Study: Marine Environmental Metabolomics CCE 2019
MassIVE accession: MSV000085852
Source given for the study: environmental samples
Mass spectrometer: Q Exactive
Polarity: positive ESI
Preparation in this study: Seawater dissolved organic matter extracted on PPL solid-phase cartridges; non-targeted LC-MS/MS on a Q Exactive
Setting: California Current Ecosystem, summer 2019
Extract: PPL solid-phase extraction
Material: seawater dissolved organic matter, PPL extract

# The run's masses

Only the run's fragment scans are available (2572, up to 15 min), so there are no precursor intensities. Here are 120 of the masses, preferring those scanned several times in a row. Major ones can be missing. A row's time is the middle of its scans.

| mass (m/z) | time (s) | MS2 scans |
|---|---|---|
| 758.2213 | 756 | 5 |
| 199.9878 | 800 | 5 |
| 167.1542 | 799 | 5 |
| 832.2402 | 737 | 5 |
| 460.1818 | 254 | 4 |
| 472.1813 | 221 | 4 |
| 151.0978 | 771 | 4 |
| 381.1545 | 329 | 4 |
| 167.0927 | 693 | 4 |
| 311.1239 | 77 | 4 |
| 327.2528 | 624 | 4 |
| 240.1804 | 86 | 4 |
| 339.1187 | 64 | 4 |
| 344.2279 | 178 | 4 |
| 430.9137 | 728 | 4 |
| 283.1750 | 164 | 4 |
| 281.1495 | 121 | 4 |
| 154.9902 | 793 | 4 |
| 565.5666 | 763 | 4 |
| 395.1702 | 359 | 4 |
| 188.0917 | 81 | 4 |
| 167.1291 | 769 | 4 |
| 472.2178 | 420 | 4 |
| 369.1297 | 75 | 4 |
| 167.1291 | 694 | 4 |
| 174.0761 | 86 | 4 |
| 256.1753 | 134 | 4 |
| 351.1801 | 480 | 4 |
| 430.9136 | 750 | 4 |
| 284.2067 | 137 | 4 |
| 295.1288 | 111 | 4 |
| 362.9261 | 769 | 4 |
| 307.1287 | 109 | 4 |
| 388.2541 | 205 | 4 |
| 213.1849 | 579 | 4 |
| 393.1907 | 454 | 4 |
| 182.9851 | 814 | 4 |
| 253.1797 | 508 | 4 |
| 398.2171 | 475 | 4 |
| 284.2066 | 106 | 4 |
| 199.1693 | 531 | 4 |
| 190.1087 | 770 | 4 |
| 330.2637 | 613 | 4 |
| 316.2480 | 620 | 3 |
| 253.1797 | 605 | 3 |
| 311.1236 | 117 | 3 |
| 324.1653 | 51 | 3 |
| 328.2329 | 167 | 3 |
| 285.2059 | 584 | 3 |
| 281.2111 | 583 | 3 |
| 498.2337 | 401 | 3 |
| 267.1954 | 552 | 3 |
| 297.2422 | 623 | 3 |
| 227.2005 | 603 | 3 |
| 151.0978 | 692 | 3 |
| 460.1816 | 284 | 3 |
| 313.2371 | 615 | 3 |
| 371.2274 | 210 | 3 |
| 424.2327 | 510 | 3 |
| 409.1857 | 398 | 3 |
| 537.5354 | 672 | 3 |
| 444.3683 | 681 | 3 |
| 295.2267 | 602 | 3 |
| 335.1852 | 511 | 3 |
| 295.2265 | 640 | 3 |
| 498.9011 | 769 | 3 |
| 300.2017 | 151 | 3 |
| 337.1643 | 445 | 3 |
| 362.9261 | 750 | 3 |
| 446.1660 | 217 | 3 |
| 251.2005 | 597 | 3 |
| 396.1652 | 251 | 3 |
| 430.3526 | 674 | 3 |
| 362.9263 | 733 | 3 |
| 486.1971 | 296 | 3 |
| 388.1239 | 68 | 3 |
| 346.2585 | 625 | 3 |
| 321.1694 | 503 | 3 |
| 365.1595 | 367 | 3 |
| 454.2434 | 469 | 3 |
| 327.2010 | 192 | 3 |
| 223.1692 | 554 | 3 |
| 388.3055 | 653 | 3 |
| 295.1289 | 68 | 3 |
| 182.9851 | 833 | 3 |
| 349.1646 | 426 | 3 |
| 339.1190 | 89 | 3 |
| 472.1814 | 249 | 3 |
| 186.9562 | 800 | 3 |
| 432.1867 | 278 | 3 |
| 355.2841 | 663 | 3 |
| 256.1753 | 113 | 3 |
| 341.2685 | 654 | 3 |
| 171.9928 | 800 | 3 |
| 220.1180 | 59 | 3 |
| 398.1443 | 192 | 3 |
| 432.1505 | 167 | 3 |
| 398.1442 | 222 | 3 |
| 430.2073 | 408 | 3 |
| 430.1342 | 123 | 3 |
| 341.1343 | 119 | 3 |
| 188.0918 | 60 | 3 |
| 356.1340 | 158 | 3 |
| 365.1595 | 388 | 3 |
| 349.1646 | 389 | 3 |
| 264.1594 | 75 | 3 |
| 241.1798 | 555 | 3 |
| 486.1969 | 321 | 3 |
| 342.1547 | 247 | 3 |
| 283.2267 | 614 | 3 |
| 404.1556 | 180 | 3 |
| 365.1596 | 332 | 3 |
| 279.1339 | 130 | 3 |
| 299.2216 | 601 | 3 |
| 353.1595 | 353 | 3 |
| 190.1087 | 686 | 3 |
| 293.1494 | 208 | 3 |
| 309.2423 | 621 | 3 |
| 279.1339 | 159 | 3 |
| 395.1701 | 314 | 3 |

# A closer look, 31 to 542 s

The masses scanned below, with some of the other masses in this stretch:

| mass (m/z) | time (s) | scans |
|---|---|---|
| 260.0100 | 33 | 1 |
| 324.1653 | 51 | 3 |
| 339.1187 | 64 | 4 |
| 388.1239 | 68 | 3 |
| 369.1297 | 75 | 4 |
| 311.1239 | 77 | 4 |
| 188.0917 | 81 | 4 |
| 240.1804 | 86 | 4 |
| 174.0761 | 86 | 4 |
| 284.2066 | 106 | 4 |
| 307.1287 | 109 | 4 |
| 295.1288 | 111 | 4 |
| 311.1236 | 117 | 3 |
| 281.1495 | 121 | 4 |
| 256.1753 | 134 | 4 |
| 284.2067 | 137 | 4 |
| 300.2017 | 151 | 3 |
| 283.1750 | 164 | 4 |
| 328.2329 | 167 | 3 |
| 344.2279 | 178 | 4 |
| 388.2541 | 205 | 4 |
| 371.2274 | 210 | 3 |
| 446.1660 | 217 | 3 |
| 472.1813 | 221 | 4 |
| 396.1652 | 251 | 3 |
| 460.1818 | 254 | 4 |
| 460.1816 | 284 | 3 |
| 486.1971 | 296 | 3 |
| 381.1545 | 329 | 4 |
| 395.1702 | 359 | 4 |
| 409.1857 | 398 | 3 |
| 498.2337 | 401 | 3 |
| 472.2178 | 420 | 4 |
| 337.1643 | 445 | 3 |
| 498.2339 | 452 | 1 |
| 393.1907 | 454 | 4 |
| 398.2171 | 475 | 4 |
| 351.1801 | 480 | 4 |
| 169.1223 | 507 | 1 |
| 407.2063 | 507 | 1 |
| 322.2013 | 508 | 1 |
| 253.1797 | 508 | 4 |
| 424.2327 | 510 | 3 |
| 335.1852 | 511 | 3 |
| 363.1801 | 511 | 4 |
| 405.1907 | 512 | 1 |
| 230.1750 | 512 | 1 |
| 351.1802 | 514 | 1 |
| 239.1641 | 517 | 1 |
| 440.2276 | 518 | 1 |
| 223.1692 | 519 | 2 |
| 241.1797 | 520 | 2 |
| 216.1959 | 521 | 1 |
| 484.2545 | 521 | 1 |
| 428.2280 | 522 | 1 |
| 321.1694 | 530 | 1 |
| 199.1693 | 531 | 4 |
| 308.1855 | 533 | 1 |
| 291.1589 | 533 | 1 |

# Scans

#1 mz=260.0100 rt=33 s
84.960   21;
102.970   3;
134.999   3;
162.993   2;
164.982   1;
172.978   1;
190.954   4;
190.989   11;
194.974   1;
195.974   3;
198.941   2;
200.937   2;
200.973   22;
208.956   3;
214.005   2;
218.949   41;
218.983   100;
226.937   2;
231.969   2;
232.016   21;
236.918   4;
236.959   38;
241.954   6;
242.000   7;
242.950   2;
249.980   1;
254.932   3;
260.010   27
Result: Likely inorganic or metal-containing ion.

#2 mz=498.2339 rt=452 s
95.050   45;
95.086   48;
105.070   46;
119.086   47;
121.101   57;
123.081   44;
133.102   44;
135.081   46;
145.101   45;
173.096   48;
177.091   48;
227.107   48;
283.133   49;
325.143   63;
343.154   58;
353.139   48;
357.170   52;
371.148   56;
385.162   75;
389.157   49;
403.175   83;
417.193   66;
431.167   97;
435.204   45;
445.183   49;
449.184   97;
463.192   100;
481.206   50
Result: Ion C24H36NO10+, likely [M+NH4]+ of C24H32O10; structure open.

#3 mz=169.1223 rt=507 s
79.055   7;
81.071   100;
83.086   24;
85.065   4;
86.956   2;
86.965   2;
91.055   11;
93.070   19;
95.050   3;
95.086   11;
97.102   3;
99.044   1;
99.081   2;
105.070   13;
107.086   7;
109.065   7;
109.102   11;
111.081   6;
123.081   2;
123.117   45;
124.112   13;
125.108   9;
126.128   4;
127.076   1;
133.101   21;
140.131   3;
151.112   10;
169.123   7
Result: The ion is C10H17O2+. May be an in-source fragment.

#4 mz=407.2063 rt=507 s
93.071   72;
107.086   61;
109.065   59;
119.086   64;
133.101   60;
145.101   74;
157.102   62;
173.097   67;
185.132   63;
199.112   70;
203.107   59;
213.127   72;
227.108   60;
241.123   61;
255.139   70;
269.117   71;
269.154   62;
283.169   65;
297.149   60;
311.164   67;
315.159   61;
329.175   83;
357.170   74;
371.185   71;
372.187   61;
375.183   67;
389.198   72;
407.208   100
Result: Ion C22H31O7+, likely [M+H]+ of C22H30O7; structure open. Class: Prenol lipids.

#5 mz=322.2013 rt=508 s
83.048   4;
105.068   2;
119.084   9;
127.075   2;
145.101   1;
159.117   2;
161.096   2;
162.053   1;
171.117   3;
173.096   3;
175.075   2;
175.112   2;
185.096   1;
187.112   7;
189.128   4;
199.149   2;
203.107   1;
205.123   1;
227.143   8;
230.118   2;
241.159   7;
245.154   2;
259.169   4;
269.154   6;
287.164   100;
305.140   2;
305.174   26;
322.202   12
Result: Ion C18H28NO4+, likely [M+NH4]+ of C18H24O4; structure open.
Chance of each structure for C18H24O4 [M+NH4]+:
  CC1=CC(=O)C(C)(CCC(=O)O)C2C3CC4CC12CC4(C)O3 (0.14)
  CC(C=CC1(O)C(C)=C(C2CC2)C(=O)CC1(C)C)=CC(=O)O (0.13)
  C=CCC1=C(C)C(O)(C=CC(C)=CC(=O)O)C(C)(C)CC1=O (0.06)
  CC12CCC34CC3(CC(=O)O)C(=O)CCC4C1(C)CCC2=O (0.06)
  something else (0.61)

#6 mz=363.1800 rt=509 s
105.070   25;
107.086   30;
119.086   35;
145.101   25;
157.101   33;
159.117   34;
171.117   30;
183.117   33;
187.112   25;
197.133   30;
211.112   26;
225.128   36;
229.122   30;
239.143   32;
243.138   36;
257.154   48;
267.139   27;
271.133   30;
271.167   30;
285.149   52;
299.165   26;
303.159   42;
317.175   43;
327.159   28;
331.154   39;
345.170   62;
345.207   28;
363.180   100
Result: The ion is C20H27O6+.

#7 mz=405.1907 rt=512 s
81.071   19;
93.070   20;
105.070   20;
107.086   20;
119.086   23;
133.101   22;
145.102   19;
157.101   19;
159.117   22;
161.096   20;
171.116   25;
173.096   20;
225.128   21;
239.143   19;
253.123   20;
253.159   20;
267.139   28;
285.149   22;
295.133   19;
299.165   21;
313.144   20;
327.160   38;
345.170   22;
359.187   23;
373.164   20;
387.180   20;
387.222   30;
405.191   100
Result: The ion is C22H29O7+.

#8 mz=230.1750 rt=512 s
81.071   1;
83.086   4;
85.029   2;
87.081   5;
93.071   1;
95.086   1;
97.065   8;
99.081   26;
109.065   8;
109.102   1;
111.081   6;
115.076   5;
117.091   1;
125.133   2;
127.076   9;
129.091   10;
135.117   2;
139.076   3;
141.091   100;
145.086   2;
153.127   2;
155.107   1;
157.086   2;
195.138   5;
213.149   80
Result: Ion C12H24NO3+, likely [M+NH4]+ of C12H20O3; structure open.

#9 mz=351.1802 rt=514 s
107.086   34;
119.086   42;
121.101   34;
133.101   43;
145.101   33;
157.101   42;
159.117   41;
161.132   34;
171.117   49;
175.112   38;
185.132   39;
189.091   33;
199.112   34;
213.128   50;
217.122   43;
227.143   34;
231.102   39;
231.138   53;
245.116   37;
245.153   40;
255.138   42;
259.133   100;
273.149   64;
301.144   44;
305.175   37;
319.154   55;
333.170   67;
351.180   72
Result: Ion C19H27O6+, likely [M+H]+ of C19H26O6; structure open.

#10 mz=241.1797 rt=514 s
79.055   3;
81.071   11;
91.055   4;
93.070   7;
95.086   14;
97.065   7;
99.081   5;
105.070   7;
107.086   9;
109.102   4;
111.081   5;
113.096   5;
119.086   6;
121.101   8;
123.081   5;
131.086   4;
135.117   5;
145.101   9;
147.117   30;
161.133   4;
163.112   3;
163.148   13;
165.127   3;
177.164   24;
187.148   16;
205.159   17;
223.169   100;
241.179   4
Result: Level 3: related to FA 18:2;O, with -C4H8 (-56.0626 Da). (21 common, 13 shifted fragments) Ion C14H25O3+, neutral C14H24O3. Reads as C4H8 fewer (shorter chain). The scaffold is a hypothesis.

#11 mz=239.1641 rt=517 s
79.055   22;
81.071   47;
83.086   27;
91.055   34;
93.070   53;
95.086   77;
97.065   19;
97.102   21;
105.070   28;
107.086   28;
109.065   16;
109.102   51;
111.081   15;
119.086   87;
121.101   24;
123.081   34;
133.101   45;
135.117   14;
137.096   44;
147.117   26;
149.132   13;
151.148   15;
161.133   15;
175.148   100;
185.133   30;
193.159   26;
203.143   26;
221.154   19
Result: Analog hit: Brassylic acid | O=C(O)CCCCCCCCCCCC(=O)O | [M+H-H2O]+ | delta +12.0000 | +C. (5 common, 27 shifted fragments) That gives C14H23O3+. The link is tentative.

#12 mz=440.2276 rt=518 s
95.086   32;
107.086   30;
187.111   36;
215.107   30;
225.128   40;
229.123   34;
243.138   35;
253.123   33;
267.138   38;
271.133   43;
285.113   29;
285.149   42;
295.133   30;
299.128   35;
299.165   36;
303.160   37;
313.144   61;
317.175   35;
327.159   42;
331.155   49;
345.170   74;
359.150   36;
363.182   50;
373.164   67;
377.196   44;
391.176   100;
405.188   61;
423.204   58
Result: Ion C22H34NO8+, likely [M+NH4]+ of C22H30O8; structure open.

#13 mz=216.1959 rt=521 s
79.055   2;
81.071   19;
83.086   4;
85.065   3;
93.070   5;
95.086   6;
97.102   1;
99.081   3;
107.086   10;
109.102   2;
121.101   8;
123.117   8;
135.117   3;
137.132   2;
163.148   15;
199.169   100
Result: The ion is C12H26NO2+.

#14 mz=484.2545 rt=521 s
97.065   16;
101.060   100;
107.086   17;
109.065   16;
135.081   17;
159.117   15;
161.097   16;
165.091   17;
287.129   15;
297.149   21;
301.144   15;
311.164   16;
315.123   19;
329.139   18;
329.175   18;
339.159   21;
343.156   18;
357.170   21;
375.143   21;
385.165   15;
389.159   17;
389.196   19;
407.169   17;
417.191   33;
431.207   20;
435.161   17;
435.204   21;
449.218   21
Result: Ion C24H38NO9+, likely [M+NH4]+ of C24H34O9; structure open.

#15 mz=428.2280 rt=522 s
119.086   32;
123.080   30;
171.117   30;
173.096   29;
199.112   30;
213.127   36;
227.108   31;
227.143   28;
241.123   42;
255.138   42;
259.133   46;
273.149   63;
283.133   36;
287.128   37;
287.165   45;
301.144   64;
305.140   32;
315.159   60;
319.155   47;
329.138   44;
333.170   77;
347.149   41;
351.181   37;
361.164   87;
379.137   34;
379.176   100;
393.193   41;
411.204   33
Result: Ion C21H34NO8+, likely [M+NH4]+ of C21H30O8; structure open.

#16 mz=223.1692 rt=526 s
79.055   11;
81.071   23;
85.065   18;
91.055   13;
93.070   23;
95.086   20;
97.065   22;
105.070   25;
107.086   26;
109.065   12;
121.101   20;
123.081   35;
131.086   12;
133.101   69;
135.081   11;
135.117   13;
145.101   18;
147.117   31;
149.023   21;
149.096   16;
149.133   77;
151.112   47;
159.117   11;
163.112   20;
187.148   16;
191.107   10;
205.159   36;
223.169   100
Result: The ion is C14H23O2+.

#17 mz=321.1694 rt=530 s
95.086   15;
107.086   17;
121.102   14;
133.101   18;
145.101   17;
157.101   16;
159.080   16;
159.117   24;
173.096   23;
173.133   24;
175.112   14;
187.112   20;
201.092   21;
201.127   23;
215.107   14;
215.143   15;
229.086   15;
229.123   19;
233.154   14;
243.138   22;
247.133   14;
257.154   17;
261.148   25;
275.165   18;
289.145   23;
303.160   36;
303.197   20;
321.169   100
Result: The ion is C18H25O5+.

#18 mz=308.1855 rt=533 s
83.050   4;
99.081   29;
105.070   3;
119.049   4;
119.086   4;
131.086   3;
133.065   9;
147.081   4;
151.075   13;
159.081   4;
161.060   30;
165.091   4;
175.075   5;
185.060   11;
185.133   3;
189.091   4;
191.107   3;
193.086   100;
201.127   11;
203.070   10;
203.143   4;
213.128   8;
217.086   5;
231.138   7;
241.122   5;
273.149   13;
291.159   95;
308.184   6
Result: The ion is C17H26NO4+.

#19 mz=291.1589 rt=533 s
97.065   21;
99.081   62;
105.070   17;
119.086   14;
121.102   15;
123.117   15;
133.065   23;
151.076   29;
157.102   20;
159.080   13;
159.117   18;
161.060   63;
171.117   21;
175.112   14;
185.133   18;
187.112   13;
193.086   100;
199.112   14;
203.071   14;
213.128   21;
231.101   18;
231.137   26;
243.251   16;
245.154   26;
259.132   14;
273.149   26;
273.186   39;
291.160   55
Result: The ion is C17H23O4+.

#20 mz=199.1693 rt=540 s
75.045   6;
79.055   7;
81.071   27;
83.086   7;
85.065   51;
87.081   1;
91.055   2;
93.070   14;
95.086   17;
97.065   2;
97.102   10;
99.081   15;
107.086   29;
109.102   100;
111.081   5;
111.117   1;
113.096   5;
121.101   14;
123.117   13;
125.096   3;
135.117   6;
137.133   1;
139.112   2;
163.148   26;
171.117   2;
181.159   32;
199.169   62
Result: The ion is C12H23O2+.

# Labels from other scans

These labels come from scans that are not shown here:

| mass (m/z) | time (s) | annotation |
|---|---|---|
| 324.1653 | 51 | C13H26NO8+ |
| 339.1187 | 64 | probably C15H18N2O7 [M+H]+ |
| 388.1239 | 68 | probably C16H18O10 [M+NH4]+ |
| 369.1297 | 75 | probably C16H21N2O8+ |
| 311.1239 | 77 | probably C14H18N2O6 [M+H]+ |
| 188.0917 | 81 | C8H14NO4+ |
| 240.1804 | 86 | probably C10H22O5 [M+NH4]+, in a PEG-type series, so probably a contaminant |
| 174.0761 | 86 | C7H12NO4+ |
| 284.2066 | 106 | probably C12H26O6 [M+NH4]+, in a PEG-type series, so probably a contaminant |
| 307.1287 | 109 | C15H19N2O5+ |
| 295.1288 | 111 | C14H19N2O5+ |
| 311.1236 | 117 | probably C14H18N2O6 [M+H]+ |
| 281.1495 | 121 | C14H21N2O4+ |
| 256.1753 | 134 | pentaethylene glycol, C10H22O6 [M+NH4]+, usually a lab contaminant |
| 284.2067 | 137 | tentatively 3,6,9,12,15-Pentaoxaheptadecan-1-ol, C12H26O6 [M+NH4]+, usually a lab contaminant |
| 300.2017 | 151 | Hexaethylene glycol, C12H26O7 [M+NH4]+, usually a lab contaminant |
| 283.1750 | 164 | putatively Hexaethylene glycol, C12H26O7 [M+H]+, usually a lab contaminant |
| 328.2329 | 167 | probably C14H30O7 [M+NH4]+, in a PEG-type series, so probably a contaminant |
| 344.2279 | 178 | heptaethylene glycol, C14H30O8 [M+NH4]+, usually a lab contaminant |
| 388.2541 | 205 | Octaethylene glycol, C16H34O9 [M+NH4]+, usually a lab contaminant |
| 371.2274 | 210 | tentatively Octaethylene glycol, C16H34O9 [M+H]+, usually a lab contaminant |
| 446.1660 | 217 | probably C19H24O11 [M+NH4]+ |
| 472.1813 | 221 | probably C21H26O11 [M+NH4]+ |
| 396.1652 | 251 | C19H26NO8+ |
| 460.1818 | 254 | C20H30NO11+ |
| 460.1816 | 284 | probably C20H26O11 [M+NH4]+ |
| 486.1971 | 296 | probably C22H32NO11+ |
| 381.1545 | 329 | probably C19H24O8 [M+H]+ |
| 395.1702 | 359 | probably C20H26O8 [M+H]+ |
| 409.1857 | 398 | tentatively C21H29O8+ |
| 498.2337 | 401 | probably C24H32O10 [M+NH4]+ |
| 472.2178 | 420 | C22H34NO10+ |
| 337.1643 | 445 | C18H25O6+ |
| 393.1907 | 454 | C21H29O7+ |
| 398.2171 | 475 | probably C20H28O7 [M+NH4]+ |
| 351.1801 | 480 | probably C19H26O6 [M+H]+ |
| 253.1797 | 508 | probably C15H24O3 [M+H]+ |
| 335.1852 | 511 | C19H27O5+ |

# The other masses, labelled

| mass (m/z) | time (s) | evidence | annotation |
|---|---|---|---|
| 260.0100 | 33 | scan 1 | probably an inorganic or metal-containing ion |
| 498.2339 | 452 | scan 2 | probably C24H32O10 [M+NH4]+ |
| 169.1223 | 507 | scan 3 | C10H17O2+ |
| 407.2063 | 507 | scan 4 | probably C22H30O7 [M+H]+ |
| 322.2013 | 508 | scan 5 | probably C18H24O4 [M+NH4]+ |
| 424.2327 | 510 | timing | probably [M+NH4]+ of the molecule that gives 407.2063 (C22H30O7) |
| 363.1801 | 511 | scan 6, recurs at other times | C20H27O6+ (perhaps background, or a peak's tail) |
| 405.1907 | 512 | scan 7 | C22H29O7+ |
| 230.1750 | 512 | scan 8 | probably C12H20O3 [M+NH4]+ |
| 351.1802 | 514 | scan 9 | probably C19H26O6 [M+H]+ |
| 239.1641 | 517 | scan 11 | C14H23O3+ |
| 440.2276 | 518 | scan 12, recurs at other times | probably C22H30O8 [M+NH4]+ (perhaps background, or a peak's tail) |
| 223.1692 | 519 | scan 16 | C14H23O2+ |
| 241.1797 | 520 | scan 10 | C14H25O3+ |
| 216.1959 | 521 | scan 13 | C12H26NO2+ |
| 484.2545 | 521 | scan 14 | probably C24H34O9 [M+NH4]+ |
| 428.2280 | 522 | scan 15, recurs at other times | probably C21H30O8 [M+NH4]+ (perhaps background, or a peak's tail) |
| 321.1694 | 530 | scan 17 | C18H25O5+ |
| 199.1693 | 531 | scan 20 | C12H23O2+ |
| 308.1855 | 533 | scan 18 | C17H26NO4+ |
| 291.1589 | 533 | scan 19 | C17H23O4+ |

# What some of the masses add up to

- At 507 s, 2 masses probably come from one molecule, C22H30O7: 407.2063 [M+H]+ and 424.2327 [M+NH4]+.